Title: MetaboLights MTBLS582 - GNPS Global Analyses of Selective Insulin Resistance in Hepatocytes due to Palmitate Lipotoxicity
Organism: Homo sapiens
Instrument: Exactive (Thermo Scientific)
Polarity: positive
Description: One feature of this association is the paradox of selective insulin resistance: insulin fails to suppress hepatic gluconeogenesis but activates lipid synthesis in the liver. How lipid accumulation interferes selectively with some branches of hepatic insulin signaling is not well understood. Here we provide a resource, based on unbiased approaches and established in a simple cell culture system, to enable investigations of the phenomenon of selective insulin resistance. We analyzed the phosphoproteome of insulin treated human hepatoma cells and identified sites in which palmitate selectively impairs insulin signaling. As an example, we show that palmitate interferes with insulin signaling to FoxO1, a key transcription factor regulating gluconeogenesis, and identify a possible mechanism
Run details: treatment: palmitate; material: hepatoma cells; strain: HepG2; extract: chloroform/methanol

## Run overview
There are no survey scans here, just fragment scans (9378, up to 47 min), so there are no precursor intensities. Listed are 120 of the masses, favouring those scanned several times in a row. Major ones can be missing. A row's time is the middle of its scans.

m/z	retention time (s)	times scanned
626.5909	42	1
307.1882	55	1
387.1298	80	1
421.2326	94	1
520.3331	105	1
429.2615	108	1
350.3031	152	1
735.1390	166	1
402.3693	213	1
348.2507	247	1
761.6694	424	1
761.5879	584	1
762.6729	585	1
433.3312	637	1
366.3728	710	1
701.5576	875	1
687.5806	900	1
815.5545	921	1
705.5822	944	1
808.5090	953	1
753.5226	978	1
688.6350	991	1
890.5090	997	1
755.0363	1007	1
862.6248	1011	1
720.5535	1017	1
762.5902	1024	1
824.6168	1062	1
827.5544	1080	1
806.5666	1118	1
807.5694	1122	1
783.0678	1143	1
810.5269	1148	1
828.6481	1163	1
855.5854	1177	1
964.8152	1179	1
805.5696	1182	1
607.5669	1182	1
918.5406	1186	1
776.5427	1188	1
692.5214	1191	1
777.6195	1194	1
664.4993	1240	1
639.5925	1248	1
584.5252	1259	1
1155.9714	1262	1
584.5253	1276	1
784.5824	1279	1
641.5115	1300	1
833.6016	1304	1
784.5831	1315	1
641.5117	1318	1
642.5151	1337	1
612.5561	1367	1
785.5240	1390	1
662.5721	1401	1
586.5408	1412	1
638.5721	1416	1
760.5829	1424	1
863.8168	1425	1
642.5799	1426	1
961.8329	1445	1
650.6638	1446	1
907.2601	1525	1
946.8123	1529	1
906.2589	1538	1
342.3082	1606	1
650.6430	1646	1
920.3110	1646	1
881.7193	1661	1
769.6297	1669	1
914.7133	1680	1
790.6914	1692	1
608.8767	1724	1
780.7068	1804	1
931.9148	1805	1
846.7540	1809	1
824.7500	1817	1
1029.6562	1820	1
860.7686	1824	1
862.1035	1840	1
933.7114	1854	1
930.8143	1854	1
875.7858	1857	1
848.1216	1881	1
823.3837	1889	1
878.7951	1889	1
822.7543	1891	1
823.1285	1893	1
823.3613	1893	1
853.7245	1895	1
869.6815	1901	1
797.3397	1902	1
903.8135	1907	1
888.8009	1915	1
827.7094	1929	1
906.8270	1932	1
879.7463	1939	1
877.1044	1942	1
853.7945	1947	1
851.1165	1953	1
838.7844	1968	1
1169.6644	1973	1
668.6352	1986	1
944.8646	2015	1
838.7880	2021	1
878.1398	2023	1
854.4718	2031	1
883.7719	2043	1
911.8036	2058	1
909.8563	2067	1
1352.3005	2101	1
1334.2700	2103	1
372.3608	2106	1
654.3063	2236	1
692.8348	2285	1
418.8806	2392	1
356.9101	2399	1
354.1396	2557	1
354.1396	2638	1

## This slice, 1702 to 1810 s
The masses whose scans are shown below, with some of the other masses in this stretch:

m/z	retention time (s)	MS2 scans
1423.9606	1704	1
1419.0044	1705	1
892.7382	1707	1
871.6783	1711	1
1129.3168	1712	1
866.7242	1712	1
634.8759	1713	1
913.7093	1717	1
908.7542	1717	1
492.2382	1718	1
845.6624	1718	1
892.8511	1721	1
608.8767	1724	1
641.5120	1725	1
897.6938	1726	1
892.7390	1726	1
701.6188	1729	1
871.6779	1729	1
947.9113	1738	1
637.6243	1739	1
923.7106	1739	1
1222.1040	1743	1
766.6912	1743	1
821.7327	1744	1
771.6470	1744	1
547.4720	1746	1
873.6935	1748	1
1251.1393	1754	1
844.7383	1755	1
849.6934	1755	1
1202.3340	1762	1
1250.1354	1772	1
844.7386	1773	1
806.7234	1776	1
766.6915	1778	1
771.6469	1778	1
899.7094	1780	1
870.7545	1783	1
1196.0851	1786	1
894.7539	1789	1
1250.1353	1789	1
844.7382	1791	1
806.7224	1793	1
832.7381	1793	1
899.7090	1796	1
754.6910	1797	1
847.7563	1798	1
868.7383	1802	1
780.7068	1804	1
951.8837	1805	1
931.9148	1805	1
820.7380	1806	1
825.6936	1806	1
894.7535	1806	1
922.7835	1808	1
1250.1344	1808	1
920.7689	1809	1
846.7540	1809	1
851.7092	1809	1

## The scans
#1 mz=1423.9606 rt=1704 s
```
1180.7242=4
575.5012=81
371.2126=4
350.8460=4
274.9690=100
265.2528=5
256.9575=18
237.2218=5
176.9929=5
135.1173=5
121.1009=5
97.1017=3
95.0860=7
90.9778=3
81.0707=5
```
Tentatively the lipid CL 68:4 (C77H142O17P2, [M+Na]+).
Fragment ions: 81.0707 = C6H9+; 95.0860 = C7H11+; 121.1009 = C9H13+; 135.1173 = C10H15+; 176.9929 = C3H7NaO5P+; 237.2218 = C16H29O+; 265.2528 = C18H33O+

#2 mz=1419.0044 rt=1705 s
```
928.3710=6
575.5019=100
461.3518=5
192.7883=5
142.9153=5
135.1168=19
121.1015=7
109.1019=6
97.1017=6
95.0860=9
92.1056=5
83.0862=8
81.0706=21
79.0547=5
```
Elutes with scan 1, and the two masses fit one molecule, C77H142O17P2, as [M+Na]+ there and [M+NH4]+ here. So this ion is probably C77H146NO17P2+.

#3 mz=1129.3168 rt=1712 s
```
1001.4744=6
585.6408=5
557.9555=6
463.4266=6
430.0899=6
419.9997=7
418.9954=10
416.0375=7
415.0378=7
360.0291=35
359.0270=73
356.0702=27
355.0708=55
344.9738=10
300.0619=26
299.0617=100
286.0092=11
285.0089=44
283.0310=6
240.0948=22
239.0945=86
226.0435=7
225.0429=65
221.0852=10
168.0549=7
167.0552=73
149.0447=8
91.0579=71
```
Reads as siloxane background ion.

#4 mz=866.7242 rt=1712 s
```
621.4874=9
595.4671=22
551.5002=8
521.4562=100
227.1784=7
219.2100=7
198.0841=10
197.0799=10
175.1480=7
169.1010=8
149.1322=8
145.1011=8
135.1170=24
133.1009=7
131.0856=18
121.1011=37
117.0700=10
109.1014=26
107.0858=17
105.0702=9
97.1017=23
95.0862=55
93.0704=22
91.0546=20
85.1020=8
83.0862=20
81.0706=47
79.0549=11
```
The ion is C55H96NO6+.
Fragment ions: 79.0549 = C6H7+; 81.0706 = C6H9+; 83.0862 = C6H11+; 85.1020 = C6H13+; 91.0546 = C7H7+; 93.0704 = C7H9+; 95.0862 = C7H11+; 97.1017 = C7H13+; 105.0702 = C8H9+; 107.0858 = C8H11+; 109.1014 = C8H13+; 117.0700 = C9H9+; 121.1011 = C9H13+; 131.0856 = C10H11+; 133.1009 = C10H13+; 135.1170 = C10H15+; 145.1011 = C11H13+; 149.1322 = C11H17+; 169.1010 = C13H13+; 175.1480 = C13H19+

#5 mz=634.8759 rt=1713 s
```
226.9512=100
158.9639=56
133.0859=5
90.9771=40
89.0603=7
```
Reads as salt cluster ion.

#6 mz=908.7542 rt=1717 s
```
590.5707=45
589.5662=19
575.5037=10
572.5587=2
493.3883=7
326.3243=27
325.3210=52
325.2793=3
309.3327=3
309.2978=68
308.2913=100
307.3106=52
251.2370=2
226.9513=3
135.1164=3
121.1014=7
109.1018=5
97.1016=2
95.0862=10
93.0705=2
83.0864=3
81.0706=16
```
Low-mass fragments fit 121.1014 C9H13+, 109.1018 C8H13+, 95.0862 C7H11+, 81.0706 C6H9+.

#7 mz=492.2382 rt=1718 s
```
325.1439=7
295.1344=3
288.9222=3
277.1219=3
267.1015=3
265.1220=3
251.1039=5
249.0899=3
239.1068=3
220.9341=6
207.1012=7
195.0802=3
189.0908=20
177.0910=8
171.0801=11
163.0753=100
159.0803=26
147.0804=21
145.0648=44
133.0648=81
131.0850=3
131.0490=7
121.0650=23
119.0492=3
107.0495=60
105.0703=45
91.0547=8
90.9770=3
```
Likely formula C29H30O6 ([M+NH4]+, ion C29H34NO6+). Likely class: Benzene and substituted derivatives.
Candidates for C29H30O6 [M+NH4]+, with the chance of each: 9% c1ccc(OCC2CO2)c(Cc2cccc(Cc3ccccc3OCC3CO3)c2OCC2CO2)c1; 6% CC(c1ccc(OCC2CO2)cc1)(c1ccc(OCC2CO2)cc1)c1ccc(OCC2CO2)cc1; 4% c1cc(OCC2CO2)ccc1Cc1ccc(Cc2ccc(OCC3CO3)cc2)c(OCC2CO2)c1; 81% not listed
Fragment ions: 91.0547 = C7H7+; 105.0703 = C8H9+; 107.0495 = C7H7O+; 121.0650 = C8H9O+; 131.0490 = C9H7O+; 133.0648 = C9H9O+; 145.0648 = C10H9O+; 147.0804 = C10H11O+; 159.0803 = C11H11O+; 163.0753 = C10H11O2+; 177.0910 = C11H13O2+; 189.0908 = C12H13O2+; 325.1439 = C20H21O4+ (C9H13NO2 lost)

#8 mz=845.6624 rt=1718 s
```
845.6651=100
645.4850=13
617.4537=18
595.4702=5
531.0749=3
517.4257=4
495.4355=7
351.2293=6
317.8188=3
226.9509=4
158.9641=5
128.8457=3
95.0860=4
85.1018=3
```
The ion is C53H90NaO6+.

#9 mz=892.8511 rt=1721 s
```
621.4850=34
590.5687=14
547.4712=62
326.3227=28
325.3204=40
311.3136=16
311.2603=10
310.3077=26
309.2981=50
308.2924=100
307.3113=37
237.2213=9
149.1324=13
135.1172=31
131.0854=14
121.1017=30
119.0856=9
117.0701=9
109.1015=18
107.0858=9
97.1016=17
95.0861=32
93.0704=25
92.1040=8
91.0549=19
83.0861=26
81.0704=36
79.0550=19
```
Low-mass fragments fit 135.1172 C10H15+, 121.1017 C9H13+, 119.0856 C9H11+, 117.0701 C9H9+, 109.1015 C8H13+, 107.0858 C8H11+, 97.1016 C7H13+, 95.0861 C7H11+, 93.0704 C7H9+, 91.0549 C7H7+, 83.0861 C6H11+, 81.0704 C6H9+, 79.0550 C6H7+.

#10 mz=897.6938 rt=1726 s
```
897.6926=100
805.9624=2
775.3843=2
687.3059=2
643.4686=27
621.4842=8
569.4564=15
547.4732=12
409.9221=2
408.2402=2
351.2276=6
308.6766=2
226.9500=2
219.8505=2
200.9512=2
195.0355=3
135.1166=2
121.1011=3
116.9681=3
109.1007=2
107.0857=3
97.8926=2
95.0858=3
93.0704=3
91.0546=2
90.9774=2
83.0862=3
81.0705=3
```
The ion is C57H94NaO6+. Another ion of the same compound would help confirm this.

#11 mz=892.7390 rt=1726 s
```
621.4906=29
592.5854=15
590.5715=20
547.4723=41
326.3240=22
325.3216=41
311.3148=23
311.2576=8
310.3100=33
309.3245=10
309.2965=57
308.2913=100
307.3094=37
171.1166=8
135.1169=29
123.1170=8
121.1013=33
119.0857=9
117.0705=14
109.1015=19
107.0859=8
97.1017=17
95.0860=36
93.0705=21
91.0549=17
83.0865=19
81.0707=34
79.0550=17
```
triacylglycerol; TG 54:8; C57H94O6; [M+NH4]+.
Fragment ions: 79.0550 = C6H7+; 81.0707 = C6H9+; 83.0865 = C6H11+; 91.0549 = C7H7+; 93.0705 = C7H9+; 95.0860 = C7H11+; 97.1017 = C7H13+; 107.0859 = C8H11+; 109.1015 = C8H13+; 117.0705 = C9H9+; 119.0857 = C9H11+; 121.1013 = C9H13+; 123.1170 = C9H15+; 135.1169 = C10H15+; 171.1166 = C13H15+; 592.5854 = C42H74N+; 621.4906 = C41H65O4+

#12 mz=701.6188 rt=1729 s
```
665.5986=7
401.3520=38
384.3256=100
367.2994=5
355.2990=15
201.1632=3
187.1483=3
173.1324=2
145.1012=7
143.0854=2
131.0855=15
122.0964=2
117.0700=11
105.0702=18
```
Best ion formula, uncertain: C44H81N2O4+.
Candidates for C44H80N2O4 [M+H]+, with the chance of each: 42% CCCCCCC(O)CCCCCCCCCCC(=O)NCc1cccc(CNC(=O)CCCCCCCCCCC(O)CCCCCC)c1; 58% not listed
Fragment ions: 105.0702 = C8H9+; 117.0700 = C9H9+; 131.0855 = C10H11+; 145.1012 = C11H13+; 665.5986 = C44H77N2O2+ (2 H2O lost)

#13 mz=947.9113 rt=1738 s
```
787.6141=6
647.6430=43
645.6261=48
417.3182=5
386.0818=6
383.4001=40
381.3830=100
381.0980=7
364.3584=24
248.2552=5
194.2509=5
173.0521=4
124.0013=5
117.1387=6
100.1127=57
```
Low-mass fragments fit 117.1387 C6H17N2+, 100.1127 C6H14N+.

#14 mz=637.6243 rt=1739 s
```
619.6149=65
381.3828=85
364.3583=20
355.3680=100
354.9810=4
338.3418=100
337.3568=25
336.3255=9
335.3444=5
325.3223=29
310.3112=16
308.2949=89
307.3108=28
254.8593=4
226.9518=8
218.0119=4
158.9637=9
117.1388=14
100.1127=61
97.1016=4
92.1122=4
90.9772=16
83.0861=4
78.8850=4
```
Likely formula C40H80N2O3 ([M+H]+, ion C40H81N2O3+).

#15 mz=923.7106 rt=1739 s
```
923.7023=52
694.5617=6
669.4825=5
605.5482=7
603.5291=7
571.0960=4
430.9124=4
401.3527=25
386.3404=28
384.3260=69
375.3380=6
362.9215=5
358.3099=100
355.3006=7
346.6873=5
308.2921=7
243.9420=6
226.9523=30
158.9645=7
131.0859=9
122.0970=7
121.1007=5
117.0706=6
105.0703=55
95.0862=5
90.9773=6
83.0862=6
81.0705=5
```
Low-mass fragments fit 131.0859 C10H11+, 122.0970 C8H12N+, 117.0706 C9H9+, 105.0703 C8H9+, 95.0862 C7H11+, 83.0862 C6H11+, 81.0705 C6H9+.

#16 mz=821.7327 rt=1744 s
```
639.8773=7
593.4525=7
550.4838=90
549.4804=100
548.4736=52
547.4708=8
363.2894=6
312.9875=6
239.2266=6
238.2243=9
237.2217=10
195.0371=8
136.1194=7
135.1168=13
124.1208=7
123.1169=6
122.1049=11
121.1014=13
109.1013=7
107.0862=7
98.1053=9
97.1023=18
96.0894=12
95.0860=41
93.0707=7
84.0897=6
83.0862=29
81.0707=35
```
Low-mass fragments fit 123.1169 C9H15+, 121.1014 C9H13+, 109.1013 C8H13+, 107.0862 C8H11+, 95.0860 C7H11+, 93.0707 C7H9+, 83.0862 C6H11+, 81.0707 C6H9+.

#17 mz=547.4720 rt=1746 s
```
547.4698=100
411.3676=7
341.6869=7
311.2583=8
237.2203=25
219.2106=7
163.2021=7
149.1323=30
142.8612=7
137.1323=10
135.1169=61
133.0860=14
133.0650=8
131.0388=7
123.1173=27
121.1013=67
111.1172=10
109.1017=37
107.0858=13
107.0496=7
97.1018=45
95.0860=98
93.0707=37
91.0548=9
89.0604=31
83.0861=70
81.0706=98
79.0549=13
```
Low-mass fragments fit 135.1169 C10H15+, 123.1173 C9H15+, 121.1013 C9H13+, 111.1172 C8H15+, 109.1017 C8H13+, 107.0858 C8H11+, 107.0496 C7H7O+, 97.1018 C7H13+, 95.0860 C7H11+, 93.0707 C7H9+, 91.0548 C7H7+, 89.0604 C4H9O2+, 83.0861 C6H11+, 81.0706 C6H9+, 79.0549 C6H7+.

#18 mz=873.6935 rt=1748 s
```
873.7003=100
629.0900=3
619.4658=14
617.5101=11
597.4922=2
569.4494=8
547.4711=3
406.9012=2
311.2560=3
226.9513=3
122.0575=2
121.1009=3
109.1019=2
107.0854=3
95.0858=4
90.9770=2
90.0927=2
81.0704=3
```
Low-mass fragments fit 109.1019 C8H13+, 107.0854 C8H11+, 95.0858 C7H11+, 81.0704 C6H9+.

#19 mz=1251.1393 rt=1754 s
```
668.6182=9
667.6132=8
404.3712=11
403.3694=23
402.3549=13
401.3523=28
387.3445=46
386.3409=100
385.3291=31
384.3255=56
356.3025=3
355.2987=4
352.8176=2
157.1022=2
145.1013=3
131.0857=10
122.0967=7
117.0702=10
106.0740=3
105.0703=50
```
Low-mass fragments fit 131.0857 C10H11+, 122.0967 C8H12N+, 117.0702 C9H9+, 105.0703 C8H9+.

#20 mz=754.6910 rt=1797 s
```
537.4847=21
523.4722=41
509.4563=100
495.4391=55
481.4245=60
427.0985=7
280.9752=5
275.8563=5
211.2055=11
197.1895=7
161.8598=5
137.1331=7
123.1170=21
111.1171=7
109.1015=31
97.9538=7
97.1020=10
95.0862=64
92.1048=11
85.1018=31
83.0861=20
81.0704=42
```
Lipid: TG 43:0 (C46H88O6, [M+NH4]+). Only the total of carbons and double bonds is known.
Fragment ions: 81.0704 = C6H9+; 83.0861 = C6H11+; 85.1018 = C6H13+; 95.0862 = C7H11+; 97.1020 = C7H13+; 109.1015 = C8H13+; 111.1171 = C8H15+; 123.1170 = C9H15+; 137.1331 = C10H17+; 211.2055 = C14H27O+

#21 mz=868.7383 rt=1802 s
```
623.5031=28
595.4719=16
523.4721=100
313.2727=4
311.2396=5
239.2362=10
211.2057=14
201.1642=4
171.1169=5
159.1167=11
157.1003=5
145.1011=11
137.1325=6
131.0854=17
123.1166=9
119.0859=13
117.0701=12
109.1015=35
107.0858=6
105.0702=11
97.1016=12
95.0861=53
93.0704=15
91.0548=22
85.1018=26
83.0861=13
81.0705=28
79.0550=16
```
[M+NH4]+ of TG 52:6, C55H94O6 (rule-based lipid annotation).
Fragment ions: 79.0550 = C6H7+; 81.0705 = C6H9+; 83.0861 = C6H11+; 85.1018 = C6H13+; 91.0548 = C7H7+; 93.0704 = C7H9+; 95.0861 = C7H11+; 97.1016 = C7H13+; 105.0702 = C8H9+; 107.0858 = C8H11+; 109.1015 = C8H13+; 117.0701 = C9H9+; 119.0859 = C9H11+; 123.1166 = C9H15+; 131.0854 = C10H11+; 137.1325 = C10H17+; 145.1011 = C11H13+; 159.1167 = C12H15+; 171.1169 = C13H15+; 201.1642 = C15H21+; 211.2057 = C14H27O+

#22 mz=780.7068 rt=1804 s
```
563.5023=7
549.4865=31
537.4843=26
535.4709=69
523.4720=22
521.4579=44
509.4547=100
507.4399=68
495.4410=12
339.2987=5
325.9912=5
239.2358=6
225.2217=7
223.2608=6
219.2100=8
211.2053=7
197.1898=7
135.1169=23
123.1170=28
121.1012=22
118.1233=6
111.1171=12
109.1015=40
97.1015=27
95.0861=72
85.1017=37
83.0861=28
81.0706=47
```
[M+NH4]+ of TG 45:1, C48H90O6 (rule-based lipid annotation).
Fragment ions: 81.0706 = C6H9+; 83.0861 = C6H11+; 85.1017 = C6H13+; 95.0861 = C7H11+; 97.1015 = C7H13+; 109.1015 = C8H13+; 111.1171 = C8H15+; 118.1233 = C6H16NO+; 121.1012 = C9H13+; 123.1170 = C9H15+; 135.1169 = C10H15+; 197.1898 = C13H25O+; 225.2217 = C15H29O+; 495.4410 = C31H59O4+; 521.4579 = C33H61O4+

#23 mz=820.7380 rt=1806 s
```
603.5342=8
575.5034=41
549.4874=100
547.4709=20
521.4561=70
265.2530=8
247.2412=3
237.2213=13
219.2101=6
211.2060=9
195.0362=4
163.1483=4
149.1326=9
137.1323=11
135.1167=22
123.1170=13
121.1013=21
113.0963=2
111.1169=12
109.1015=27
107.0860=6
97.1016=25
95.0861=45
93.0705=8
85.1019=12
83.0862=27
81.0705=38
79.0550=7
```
Lipid: TG 48:2 (C51H94O6, [M+NH4]+).
Fragment ions: 79.0550 = C6H7+; 81.0705 = C6H9+; 83.0862 = C6H11+; 85.1019 = C6H13+; 93.0705 = C7H9+; 95.0861 = C7H11+; 97.1016 = C7H13+; 107.0860 = C8H11+; 109.1015 = C8H13+; 111.1169 = C8H15+; 121.1013 = C9H13+; 123.1170 = C9H15+; 135.1167 = C10H15+; 137.1323 = C10H17+; 149.1326 = C11H17+; 211.2060 = C14H27O+; 237.2213 = C16H29O+; 265.2530 = C18H33O+

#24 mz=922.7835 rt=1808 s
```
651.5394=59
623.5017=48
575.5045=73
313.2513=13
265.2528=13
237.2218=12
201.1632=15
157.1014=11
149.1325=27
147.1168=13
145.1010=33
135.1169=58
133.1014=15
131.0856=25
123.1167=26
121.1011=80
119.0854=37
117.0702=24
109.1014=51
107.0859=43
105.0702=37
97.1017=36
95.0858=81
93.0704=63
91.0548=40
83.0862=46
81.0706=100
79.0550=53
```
Likely formula C59H100O6 ([M+NH4]+, ion C59H104NO6+). Likely class: Glycerolipids.
Fragment ions: 79.0550 = C6H7+; 81.0706 = C6H9+; 83.0862 = C6H11+; 91.0548 = C7H7+; 93.0704 = C7H9+; 95.0858 = C7H11+; 97.1017 = C7H13+; 105.0702 = C8H9+; 107.0859 = C8H11+; 109.1014 = C8H13+; 117.0702 = C9H9+; 119.0854 = C9H11+; 121.1011 = C9H13+; 123.1167 = C9H15+; 131.0856 = C10H11+; 133.1014 = C10H13+; 135.1169 = C10H15+; 145.1010 = C11H13+; 147.1168 = C11H15+; 149.1325 = C11H17+; 157.1014 = C12H13+; 237.2218 = C16H29O+; 265.2528 = C18H33O+; 575.5045 = C37H67O4+; 651.5394 = C43H71O4+

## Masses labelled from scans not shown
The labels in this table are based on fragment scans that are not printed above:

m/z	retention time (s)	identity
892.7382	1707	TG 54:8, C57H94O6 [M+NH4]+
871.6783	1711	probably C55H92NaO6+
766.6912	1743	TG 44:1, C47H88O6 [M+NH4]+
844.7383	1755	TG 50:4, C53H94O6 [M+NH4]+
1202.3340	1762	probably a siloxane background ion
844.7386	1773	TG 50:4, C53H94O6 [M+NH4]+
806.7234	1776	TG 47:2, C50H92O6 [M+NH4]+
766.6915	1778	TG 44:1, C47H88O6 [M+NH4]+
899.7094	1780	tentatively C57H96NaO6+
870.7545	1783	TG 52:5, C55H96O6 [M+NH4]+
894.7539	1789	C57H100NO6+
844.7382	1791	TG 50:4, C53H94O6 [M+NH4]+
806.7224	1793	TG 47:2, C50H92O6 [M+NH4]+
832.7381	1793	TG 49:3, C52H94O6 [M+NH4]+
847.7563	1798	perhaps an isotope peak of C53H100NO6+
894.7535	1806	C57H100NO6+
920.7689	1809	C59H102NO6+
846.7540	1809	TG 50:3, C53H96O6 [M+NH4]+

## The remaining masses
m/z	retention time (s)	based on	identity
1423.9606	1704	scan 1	tentatively CL 68:4, C77H142O17P2 [M+Na]+
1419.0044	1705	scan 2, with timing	probably [M+NH4]+ of the molecule that gives 1423.9606 (tentatively CL 68:4)
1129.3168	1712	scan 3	probably a siloxane background ion
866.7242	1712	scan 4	C55H96NO6+
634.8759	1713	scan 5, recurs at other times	probably a salt cluster ion (perhaps background, or a peak's tail)
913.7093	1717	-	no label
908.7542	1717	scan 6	no label
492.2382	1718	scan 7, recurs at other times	probably C29H30O6 [M+NH4]+ (perhaps background, or a peak's tail)
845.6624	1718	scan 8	probably C53H90NaO6+
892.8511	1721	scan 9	no label
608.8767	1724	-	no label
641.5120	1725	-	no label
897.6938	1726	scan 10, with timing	probably [M+Na]+ of the molecule that gives 892.7390 (TG 54:8)
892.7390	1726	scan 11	TG 54:8, C57H94O6 [M+NH4]+
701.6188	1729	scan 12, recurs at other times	tentatively C44H81N2O4+ (perhaps background, or a peak's tail)
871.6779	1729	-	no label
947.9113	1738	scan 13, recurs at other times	no label (perhaps background, or a peak's tail)
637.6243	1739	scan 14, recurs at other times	probably C40H80N2O3 [M+H]+ (perhaps background, or a peak's tail)
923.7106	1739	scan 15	no label
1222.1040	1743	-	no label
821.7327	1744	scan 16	no label
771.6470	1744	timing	probably [M+Na]+ of the molecule that gives 766.6912 (TG 44:1)
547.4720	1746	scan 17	no label
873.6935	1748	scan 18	no label
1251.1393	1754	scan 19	no label
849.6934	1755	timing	probably [M+Na]+ of the molecule that gives 844.7383 (TG 50:4)
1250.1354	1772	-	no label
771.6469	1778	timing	probably [M+Na]+ of the molecule that gives 766.6915 (TG 44:1)
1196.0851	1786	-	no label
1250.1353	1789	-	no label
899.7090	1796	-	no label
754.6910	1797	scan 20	TG 43:0, C46H88O6 [M+NH4]+
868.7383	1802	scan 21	TG 52:6, C55H94O6 [M+NH4]+
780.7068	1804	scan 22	TG 45:1, C48H90O6 [M+NH4]+
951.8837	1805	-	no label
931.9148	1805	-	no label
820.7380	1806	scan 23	TG 48:2, C51H94O6 [M+NH4]+
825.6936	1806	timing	probably [M+Na]+ of the molecule that gives 820.7380 (TG 48:2)
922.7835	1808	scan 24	probably C59H100O6 [M+NH4]+
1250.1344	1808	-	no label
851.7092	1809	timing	probably [M+Na]+ of the molecule that gives 846.7540 (TG 50:3)

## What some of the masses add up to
- At 1704 s, 2 masses probably come from one molecule, tentatively CL 68:4 (C77H142O17P2): 1423.9606 [M+Na]+ and 1419.0044 [M+NH4]+.
- At 1726 s, 2 masses probably come from one molecule, TG 54:8 (C57H94O6): 892.7390 [M+NH4]+ and 897.6938 [M+Na]+.
- At 1743 s, 2 masses probably come from one molecule, TG 44:1 (C47H88O6): 766.6912 [M+NH4]+ and 771.6470 [M+Na]+.
- At 1755 s, 2 masses probably come from one molecule, TG 50:4 (C53H94O6): 844.7383 [M+NH4]+ and 849.6934 [M+Na]+.
- At 1778 s, 2 masses probably come from one molecule, TG 44:1 (C47H88O6): 766.6915 [M+NH4]+ and 771.6469 [M+Na]+.
- At 1806 s, 2 masses probably come from one molecule, TG 48:2 (C51H94O6): 820.7380 [M+NH4]+ and 825.6936 [M+Na]+.
- At 1809 s, 2 masses probably come from one molecule, TG 50:3 (C53H96O6): 846.7540 [M+NH4]+ and 851.7092 [M+Na]+.